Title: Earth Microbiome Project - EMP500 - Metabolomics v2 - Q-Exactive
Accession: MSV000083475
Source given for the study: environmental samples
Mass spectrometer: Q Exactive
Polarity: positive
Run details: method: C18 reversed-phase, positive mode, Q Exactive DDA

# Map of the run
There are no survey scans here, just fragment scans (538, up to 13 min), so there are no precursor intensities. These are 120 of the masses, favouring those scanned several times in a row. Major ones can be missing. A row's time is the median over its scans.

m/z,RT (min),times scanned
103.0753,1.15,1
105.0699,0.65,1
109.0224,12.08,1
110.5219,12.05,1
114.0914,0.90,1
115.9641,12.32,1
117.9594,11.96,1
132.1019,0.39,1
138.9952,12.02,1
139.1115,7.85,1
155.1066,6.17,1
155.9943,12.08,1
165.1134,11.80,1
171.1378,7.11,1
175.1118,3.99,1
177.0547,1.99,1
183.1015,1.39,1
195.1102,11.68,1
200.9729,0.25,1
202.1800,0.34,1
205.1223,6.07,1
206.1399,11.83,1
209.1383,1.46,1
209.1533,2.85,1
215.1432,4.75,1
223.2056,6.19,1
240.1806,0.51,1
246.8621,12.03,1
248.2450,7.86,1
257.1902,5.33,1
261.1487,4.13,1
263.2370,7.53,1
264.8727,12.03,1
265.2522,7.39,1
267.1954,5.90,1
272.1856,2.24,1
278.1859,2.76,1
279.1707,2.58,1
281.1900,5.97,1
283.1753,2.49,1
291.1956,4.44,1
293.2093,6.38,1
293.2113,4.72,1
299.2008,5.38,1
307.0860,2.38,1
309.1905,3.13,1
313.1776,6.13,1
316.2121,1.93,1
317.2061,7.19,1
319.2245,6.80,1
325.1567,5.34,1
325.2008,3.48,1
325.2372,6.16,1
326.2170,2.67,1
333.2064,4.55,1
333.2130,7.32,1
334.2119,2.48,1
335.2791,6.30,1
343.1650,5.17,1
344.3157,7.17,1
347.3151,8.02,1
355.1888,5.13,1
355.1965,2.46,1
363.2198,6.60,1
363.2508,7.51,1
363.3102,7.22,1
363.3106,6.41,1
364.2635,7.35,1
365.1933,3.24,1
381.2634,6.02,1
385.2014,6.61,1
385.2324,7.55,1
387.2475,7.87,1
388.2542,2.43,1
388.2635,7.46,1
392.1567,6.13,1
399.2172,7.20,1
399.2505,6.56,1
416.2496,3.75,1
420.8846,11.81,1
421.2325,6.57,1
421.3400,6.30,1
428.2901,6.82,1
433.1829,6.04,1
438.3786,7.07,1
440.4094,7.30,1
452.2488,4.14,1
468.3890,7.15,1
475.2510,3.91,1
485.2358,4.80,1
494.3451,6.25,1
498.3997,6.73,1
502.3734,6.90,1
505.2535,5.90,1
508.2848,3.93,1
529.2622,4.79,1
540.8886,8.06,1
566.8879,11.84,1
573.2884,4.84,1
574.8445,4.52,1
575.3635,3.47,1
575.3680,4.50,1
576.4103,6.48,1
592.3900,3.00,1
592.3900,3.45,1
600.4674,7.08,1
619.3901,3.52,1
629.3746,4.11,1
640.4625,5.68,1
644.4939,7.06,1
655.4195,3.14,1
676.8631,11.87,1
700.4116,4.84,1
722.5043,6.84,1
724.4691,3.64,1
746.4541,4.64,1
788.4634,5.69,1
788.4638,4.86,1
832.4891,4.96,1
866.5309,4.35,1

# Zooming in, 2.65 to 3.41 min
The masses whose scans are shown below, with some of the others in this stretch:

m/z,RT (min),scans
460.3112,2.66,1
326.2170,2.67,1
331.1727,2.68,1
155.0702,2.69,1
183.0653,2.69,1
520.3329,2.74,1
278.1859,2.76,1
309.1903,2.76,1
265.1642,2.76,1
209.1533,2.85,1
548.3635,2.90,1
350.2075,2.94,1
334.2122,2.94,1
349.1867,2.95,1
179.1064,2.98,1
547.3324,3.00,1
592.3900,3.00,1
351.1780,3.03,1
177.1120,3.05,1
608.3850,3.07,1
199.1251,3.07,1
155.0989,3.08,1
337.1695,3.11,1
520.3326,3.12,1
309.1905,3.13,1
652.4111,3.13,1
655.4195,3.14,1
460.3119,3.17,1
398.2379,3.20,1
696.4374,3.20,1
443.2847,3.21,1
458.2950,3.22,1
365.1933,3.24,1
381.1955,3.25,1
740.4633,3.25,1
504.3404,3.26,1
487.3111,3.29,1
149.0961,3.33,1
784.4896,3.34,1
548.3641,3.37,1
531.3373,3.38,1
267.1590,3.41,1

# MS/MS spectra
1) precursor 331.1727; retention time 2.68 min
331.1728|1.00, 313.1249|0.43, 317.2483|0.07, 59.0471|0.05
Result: The ion is C14H28NaO7+. This ion alone may not settle the call.

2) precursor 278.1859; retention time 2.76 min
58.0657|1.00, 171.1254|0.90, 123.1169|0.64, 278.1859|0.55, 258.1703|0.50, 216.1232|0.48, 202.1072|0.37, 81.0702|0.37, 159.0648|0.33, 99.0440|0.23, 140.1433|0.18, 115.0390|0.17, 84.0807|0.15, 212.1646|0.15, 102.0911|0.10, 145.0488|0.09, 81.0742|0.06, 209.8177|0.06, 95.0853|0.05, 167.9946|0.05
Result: Fragments with one fitting formula: 140.1433 C9H18N+, 123.1169 C9H15+, 102.0911 C5H12NO+, 99.0440 C5H7O2+, 95.0853 C7H11+, 84.0807 C5H10N+, 81.0702 C6H9+, 58.0657 C3H8N+. Formula candidates: C15H24N3O2+, score 0.24. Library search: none.

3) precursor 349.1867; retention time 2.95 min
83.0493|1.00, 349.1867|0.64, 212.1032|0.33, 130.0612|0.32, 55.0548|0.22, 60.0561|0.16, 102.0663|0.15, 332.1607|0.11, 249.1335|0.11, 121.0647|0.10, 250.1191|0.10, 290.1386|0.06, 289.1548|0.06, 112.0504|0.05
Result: Tentative composition C17H25N4O4+. Confidence 0.50.
Peak formulas, by exact mass:
  m/z 55.0548 C4H7+
  m/z 83.0493 C5H7O+
  m/z 102.0663 C3H8N3O+
  m/z 112.0504 C4H6N3O+
  m/z 121.0647 C8H9O+
  m/z 130.0612 C4H8N3O2+
  m/z 212.1032 C9H14N3O3+
  m/z 250.1191 C12H16N3O3+ (loss of C5H9NO)
  m/z 289.1548 C16H21N2O3+ (loss of CH4N2O)
  m/z 290.1386 C16H20NO4+ (loss of CH5N3)
  m/z 332.1607 C17H22N3O4+ (loss of NH3)
  m/z 349.1867 C17H25N4O4+ precursor
Ranked candidates for C17H24N4O4 [M+H]+:
  N#CCCOCC(COCCC#N)(COCCC#N)COCCC#N, p=0.39
  none of these, p=0.61

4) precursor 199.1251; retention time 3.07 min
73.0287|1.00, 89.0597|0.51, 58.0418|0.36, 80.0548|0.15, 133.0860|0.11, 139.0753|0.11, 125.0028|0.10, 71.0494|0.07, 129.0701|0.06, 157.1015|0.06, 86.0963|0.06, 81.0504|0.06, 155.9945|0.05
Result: Fragments with one fitting formula: 157.1015 C12H13+, 129.0701 C10H9+, 86.0963 C5H12N+. No formula scored well. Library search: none.

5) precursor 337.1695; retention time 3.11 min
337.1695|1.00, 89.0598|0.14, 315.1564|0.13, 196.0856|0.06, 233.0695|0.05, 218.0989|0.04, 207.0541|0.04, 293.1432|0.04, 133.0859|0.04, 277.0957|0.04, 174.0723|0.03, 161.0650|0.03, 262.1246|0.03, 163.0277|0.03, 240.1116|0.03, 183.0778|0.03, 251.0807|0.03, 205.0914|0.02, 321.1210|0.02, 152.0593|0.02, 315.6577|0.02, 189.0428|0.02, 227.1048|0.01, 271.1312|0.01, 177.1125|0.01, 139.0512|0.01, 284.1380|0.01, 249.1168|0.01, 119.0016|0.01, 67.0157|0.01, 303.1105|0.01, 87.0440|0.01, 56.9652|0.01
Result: Probably not a sample metabolite as such: calcium adduct ion, CaC17H29O4+. Confidence 0.51.

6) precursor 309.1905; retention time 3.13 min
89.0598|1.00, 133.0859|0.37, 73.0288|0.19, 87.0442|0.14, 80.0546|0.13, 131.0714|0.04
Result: The ion is C14H29O7+. Confidence 0.96.
Peak formulas, by exact mass:
  m/z 73.0288 C3H5O2+
  m/z 87.0442 C4H7O2+
  m/z 89.0598 C4H9O2+
  m/z 133.0859 C6H13O3+

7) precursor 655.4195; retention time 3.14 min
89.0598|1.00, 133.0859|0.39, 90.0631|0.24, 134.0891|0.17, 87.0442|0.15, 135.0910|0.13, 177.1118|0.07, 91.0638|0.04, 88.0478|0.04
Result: Fragments with one fitting formula: 133.0859 C6H13O3+, 89.0598 C4H9O2+, 87.0442 C4H7O2+. Commonly read as 133.0859 (polyethylene glycol unit), 89.0598 (polyethylene glycol unit), though other structures fit. Formula candidates: C39H59O8+, score 0.46. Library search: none.

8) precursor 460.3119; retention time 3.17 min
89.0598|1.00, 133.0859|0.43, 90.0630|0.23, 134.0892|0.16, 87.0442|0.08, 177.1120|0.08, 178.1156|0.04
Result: Likely formula C20H42O10 ([M+NH4]+, ion C20H46NO10+). Confidence 0.95.
Peak formulas, by exact mass:
  m/z 87.0442 C4H7O2+
  m/z 89.0598 C4H9O2+
  m/z 133.0859 C6H13O3+
  m/z 177.1120 C8H17O4+
Ranked candidates for C20H42O10 [M+NH4]+:
  OCCOCCOCCOCCOCCCCOCCOCCOCCOCCO, p=0.48
  PEG-10EO, CCOCCOCCOCCOCCOCCOCCOCCOCCOCCO, p=0.08
  none of these, p=0.44

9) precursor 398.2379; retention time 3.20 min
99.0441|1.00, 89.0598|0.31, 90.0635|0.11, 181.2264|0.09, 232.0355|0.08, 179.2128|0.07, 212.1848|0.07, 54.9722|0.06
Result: [M+NH4]+ of C17H32O9; best candidate, uncertain: C=CC(=O)OCCOCCOCCOCCOCCOCCOCCO. Confidence 0.63.
Peak formulas, by exact mass:
  m/z 89.0598 C4H9O2+
  m/z 99.0441 C5H7O2+
Ranked candidates for C17H32O9 [M+NH4]+:
  C=CC(=O)OCCOCCOCCOCCOCCOCCOCCO, p=0.63
  none of these, p=0.37

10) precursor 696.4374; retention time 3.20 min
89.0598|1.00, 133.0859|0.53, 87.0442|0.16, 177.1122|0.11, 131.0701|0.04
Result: [M+NH4]+ of C30H62O16, probably HO-PEG15-OH, OCCOCCOCCOCCOCCOCCOCCOCCOCCOCCOCCOCCOCCOCCOCCO. Confidence 0.89. Likely class: Organooxygen compounds.
Peak formulas, by exact mass:
  m/z 87.0442 C4H7O2+
  m/z 89.0598 C4H9O2+ (piece *CCOCCO)
  m/z 131.0701 C6H11O3+
  m/z 133.0859 C6H13O3+ (piece *CCOCCOCCO)
  m/z 177.1122 C8H17O4+ (piece *CCOCCOCCOCCO)
Ranked candidates for C30H62O16 [M+NH4]+:
  HO-PEG15-OH, OCCOCCOCCOCCOCCOCCOCCOCCOCCOCCOCCOCCOCCOCCOCCO, p=0.89
  none of these, p=0.11

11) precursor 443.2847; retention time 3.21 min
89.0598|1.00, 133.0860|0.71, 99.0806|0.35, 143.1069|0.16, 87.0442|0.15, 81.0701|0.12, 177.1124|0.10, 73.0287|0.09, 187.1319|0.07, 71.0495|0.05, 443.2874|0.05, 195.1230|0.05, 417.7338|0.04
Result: Appears at about the same time as scan 8, and the two masses fit one molecule, C20H42O10, as [M+NH4]+ there and [M+H]+ here. So this ion is probably C20H43O10+.
Peak formulas, by exact mass:
  m/z 71.0495 C4H7O+
  m/z 73.0287 C3H5O2+
  m/z 81.0701 C6H9+
  m/z 87.0442 C4H7O2+
  m/z 89.0598 C4H9O2+
  m/z 99.0806 C6H11O+
  m/z 133.0860 C6H13O3+
  m/z 143.1069 C8H15O2+
  m/z 177.1124 C8H17O4+
  m/z 195.1230 C8H19O5+
  m/z 443.2874 C20H43O10+ precursor
Ranked candidates for C20H42O10 [M+H]+:
  CCC(CO)(COCCOCCOCCO)COCCOCCOCCOCCO (in silico), p=0.08
  CCC(COCCOCCO)(COCCOCCO)COCCOCCOCCO, p=0.07
  CCC(O)COCCOCCOCCOCCOCCOCCOCCOCCO, p=0.04
  OCCOCCOCCOCCOCCCCC(O)COCCOCCOCCO (in silico), p=0.03
  none of these, p=0.78

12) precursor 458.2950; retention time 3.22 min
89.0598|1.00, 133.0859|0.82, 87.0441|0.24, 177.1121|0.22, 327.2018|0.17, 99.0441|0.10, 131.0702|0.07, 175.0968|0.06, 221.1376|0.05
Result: Likely formula C20H40O10 ([M+NH4]+, ion C20H44NO10+). Confidence 0.91. Likely class: Organooxygen compounds.
Peak formulas, by exact mass:
  m/z 87.0441 C4H7O2+
  m/z 89.0598 C4H9O2+
  m/z 99.0441 C5H7O2+
  m/z 131.0702 C6H11O3+
  m/z 133.0859 C6H13O3+
  m/z 175.0968 C8H15O4+
  m/z 177.1121 C8H17O4+
  m/z 221.1376 C10H21O5+
  m/z 327.2018 C14H31O8+
Ranked candidates:
  1,4,7,10,13,16,19,22,25,28-decaoxacyclotriacontane, C1COCCOCCOCCOCCOCCOCCOCCOCCOCCO1 as [M+NH4]+, p=0.15
  NCCOCCOCCOCCOCCOCCOCCOCCOCCOCCO as [M+H]+, p=0.11
  C=COCCOCCOCCOCCOCCOCCOCCOCCOCCO as [M+NH4]+ (in silico), p=0.08
  none of these, p=0.66

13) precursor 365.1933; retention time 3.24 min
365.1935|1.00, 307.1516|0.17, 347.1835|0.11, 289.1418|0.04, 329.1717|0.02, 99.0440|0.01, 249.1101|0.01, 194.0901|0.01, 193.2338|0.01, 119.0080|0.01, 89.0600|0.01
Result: Likely formula C18H30O6 ([M+Na]+, ion C18H30NaO6+). Confidence 0.97.
Peak formulas, by exact mass:
  m/z 89.0600 C4H9O2+
  m/z 99.0440 C5H7O2+
  m/z 249.1101 C12H18NaO4+
  m/z 289.1418 C15H22NaO4+ (loss of C3H8O2)
  m/z 307.1516 C15H24NaO5+ (loss of C3H6O)
  m/z 347.1835 C18H28NaO5+ (loss of H2O)
  m/z 365.1935 C18H30NaO6+ precursor
Ranked candidates for C18H30O6 [M+Na]+:
  2,3-Dinor-TXB2 (LMFA03030003), CCCCCC(O)C=CC1OC(O)CC(O)C1CC=CCC(=O)O, p=0.06
  2,3-Dinor-6-keto-prostaglandin F1 a, CCCCCC(O)C=CC1C(O)CC(O)C1CC(=O)CCC(=O)O, p=0.05
  none of these, p=0.89

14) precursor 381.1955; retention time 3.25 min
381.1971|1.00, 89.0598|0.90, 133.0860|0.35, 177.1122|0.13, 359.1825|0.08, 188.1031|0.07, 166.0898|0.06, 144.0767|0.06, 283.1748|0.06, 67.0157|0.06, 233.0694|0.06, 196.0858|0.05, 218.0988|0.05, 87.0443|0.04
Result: Fragments with one fitting formula: 144.0767 C5H10N3O2+, 133.0860 C6H13O3+, 89.0598 C4H9O2+. Commonly read as 133.0860 (polyethylene glycol unit), 89.0598 (polyethylene glycol unit), though other structures fit. No formula scored well. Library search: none.

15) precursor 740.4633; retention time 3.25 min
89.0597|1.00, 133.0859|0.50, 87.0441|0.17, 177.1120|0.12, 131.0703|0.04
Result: [M+NH4]+ of C32H66O17, probably HO-PEG16-OH, OCCOCCOCCOCCOCCOCCOCCOCCOCCOCCOCCOCCOCCOCCOCCOCCO. Confidence 0.84. Likely class: Organooxygen compounds.
Peak formulas, by exact mass:
  m/z 87.0441 C4H7O2+
  m/z 89.0597 C4H9O2+ (piece *CCOCCO)
  m/z 131.0703 C6H11O3+
  m/z 133.0859 C6H13O3+ (piece *CCOCCOCCO)
  m/z 177.1120 C8H17O4+ (piece *CCOCCOCCOCCO)
Ranked candidates for C32H66O17 [M+NH4]+:
  HO-PEG16-OH, OCCOCCOCCOCCOCCOCCOCCOCCOCCOCCOCCOCCOCCOCCOCCOCCO, p=0.84
  none of these, p=0.16

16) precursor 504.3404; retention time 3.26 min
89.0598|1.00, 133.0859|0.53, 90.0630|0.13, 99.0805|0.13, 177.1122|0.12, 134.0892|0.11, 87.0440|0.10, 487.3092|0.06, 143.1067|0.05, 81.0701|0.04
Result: Likely formula C22H46O11 ([M+NH4]+, ion C22H50NO11+). Confidence 0.96. Likely class: Organooxygen compounds.
Peak formulas, by exact mass:
  m/z 81.0701 C6H9+
  m/z 87.0440 C4H7O2+
  m/z 89.0598 C4H9O2+
  m/z 99.0805 C6H11O+
  m/z 133.0859 C6H13O3+
  m/z 143.1067 C8H15O2+
  m/z 177.1122 C8H17O4+

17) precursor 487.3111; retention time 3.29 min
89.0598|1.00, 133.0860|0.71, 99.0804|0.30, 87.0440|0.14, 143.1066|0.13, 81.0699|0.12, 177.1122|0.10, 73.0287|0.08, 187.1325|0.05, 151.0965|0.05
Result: The ion is C22H47O11+. Confidence 0.98.
Peak formulas, by exact mass:
  m/z 73.0287 C3H5O2+
  m/z 81.0699 C6H9+
  m/z 87.0440 C4H7O2+
  m/z 89.0598 C4H9O2+
  m/z 99.0804 C6H11O+
  m/z 133.0860 C6H13O3+
  m/z 143.1066 C8H15O2+
  m/z 151.0965 C6H15O4+
  m/z 177.1122 C8H17O4+
  m/z 187.1325 C10H19O3+

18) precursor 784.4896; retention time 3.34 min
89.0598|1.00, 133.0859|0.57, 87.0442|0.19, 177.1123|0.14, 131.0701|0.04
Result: [M+NH4]+ of C34H70O18, probably HO-PEG17-OH, OCCOCCOCCOCCOCCOCCOCCOCCOCCOCCOCCOCCOCCOCCOCCOCCOCCO. Confidence 0.87. Likely class: Organooxygen compounds.
Peak formulas, by exact mass:
  m/z 87.0442 C4H7O2+
  m/z 89.0598 C4H9O2+ (piece *CCOCCO)
  m/z 131.0701 C6H11O3+
  m/z 133.0859 C6H13O3+ (piece *CCOCCOCCO)
  m/z 177.1123 C8H17O4+ (piece *CCOCCOCCOCCO)
Ranked candidates for C34H70O18 [M+NH4]+:
  HO-PEG17-OH, OCCOCCOCCOCCOCCOCCOCCOCCOCCOCCOCCOCCOCCOCCOCCOCCOCCO, p=0.87
  none of these, p=0.13

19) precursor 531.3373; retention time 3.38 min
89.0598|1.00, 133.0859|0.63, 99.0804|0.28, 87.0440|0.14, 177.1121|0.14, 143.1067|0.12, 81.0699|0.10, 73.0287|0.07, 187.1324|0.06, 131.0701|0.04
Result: The ion is C24H51O12+. Confidence 0.98. Likely class: Organooxygen compounds.
Peak formulas, by exact mass:
  m/z 73.0287 C3H5O2+
  m/z 81.0699 C6H9+
  m/z 87.0440 C4H7O2+
  m/z 89.0598 C4H9O2+
  m/z 99.0804 C6H11O+
  m/z 131.0701 C6H11O3+
  m/z 133.0859 C6H13O3+
  m/z 143.1067 C8H15O2+
  m/z 177.1121 C8H17O4+
  m/z 187.1324 C10H19O3+

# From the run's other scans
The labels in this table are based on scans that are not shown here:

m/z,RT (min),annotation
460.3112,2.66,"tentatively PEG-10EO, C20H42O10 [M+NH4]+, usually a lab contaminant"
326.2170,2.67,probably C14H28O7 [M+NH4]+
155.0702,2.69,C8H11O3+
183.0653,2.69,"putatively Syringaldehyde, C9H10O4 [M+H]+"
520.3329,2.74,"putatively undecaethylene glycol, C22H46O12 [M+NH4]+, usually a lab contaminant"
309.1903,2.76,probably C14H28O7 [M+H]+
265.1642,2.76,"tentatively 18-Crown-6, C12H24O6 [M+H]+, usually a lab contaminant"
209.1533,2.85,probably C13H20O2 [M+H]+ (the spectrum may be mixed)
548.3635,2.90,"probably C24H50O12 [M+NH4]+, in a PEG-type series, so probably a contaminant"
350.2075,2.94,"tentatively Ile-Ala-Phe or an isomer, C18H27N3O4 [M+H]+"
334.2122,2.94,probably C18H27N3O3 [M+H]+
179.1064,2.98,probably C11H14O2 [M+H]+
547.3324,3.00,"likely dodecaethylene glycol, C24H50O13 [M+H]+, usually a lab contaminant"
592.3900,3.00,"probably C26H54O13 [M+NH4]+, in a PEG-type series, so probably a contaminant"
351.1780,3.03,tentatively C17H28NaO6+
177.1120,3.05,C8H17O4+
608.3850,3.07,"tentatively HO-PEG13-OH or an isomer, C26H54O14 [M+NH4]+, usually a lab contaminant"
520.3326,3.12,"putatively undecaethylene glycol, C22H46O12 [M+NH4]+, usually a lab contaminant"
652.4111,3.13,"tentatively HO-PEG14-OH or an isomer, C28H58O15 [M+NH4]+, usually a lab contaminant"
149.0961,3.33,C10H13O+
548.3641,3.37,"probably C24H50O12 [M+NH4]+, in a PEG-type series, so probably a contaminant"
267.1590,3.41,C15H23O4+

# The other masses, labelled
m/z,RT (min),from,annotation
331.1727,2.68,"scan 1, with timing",probably [M+Na]+ of the molecule that gives 309.1903 (C14H28O7)
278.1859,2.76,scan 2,unlabelled
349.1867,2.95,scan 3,tentatively C17H25N4O4+
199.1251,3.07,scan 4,unlabelled
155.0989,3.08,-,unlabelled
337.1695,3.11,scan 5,probably a calcium adduct ion
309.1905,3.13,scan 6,C14H29O7+
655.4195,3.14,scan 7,unlabelled
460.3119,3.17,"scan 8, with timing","probably [M+NH4]+ of the molecule that gives 443.2847 (C20H42O10), in a PEG-type series, so probably a contaminant"
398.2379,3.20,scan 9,"tentatively C=CC(=O)OCCOCCOCCOCCOCCOCCOCCO, C17H32O9 [M+NH4]+, usually a lab contaminant"
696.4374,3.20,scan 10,"likely HO-PEG15-OH, C30H62O16 [M+NH4]+, usually a lab contaminant"
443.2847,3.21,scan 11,"probably C20H42O10 [M+H]+, in a PEG-type series, so probably a contaminant"
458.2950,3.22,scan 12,probably C20H40O10 [M+NH4]+
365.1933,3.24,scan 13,probably C18H30O6 [M+Na]+
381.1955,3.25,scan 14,unlabelled
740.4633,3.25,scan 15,"likely HO-PEG16-OH, C32H66O17 [M+NH4]+, usually a lab contaminant"
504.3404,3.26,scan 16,probably C22H46O11 [M+NH4]+
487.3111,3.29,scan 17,"C22H47O11+, in a PEG-type series, so probably a contaminant"
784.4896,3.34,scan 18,"likely HO-PEG17-OH, C34H70O18 [M+NH4]+, usually a lab contaminant"
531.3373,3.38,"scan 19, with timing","probably [M+H]+ of the molecule that gives 548.3641 (C24H50O12), in a PEG-type series, so probably a contaminant"

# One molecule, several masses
- At 2.76 min, 2 masses probably come from one molecule, C14H28O7: 309.1903 [M+H]+ and 331.1727 [M+Na]+.
- At 3.21 min, 2 masses probably come from one molecule, C20H42O10, in a PEG-type series, so probably a contaminant: 443.2847 [M+H]+ and 460.3119 [M+NH4]+.
- At 3.37 min, 2 masses probably come from one molecule, C24H50O12, in a PEG-type series, so probably a contaminant: 548.3641 [M+NH4]+ and 531.3373 [M+H]+.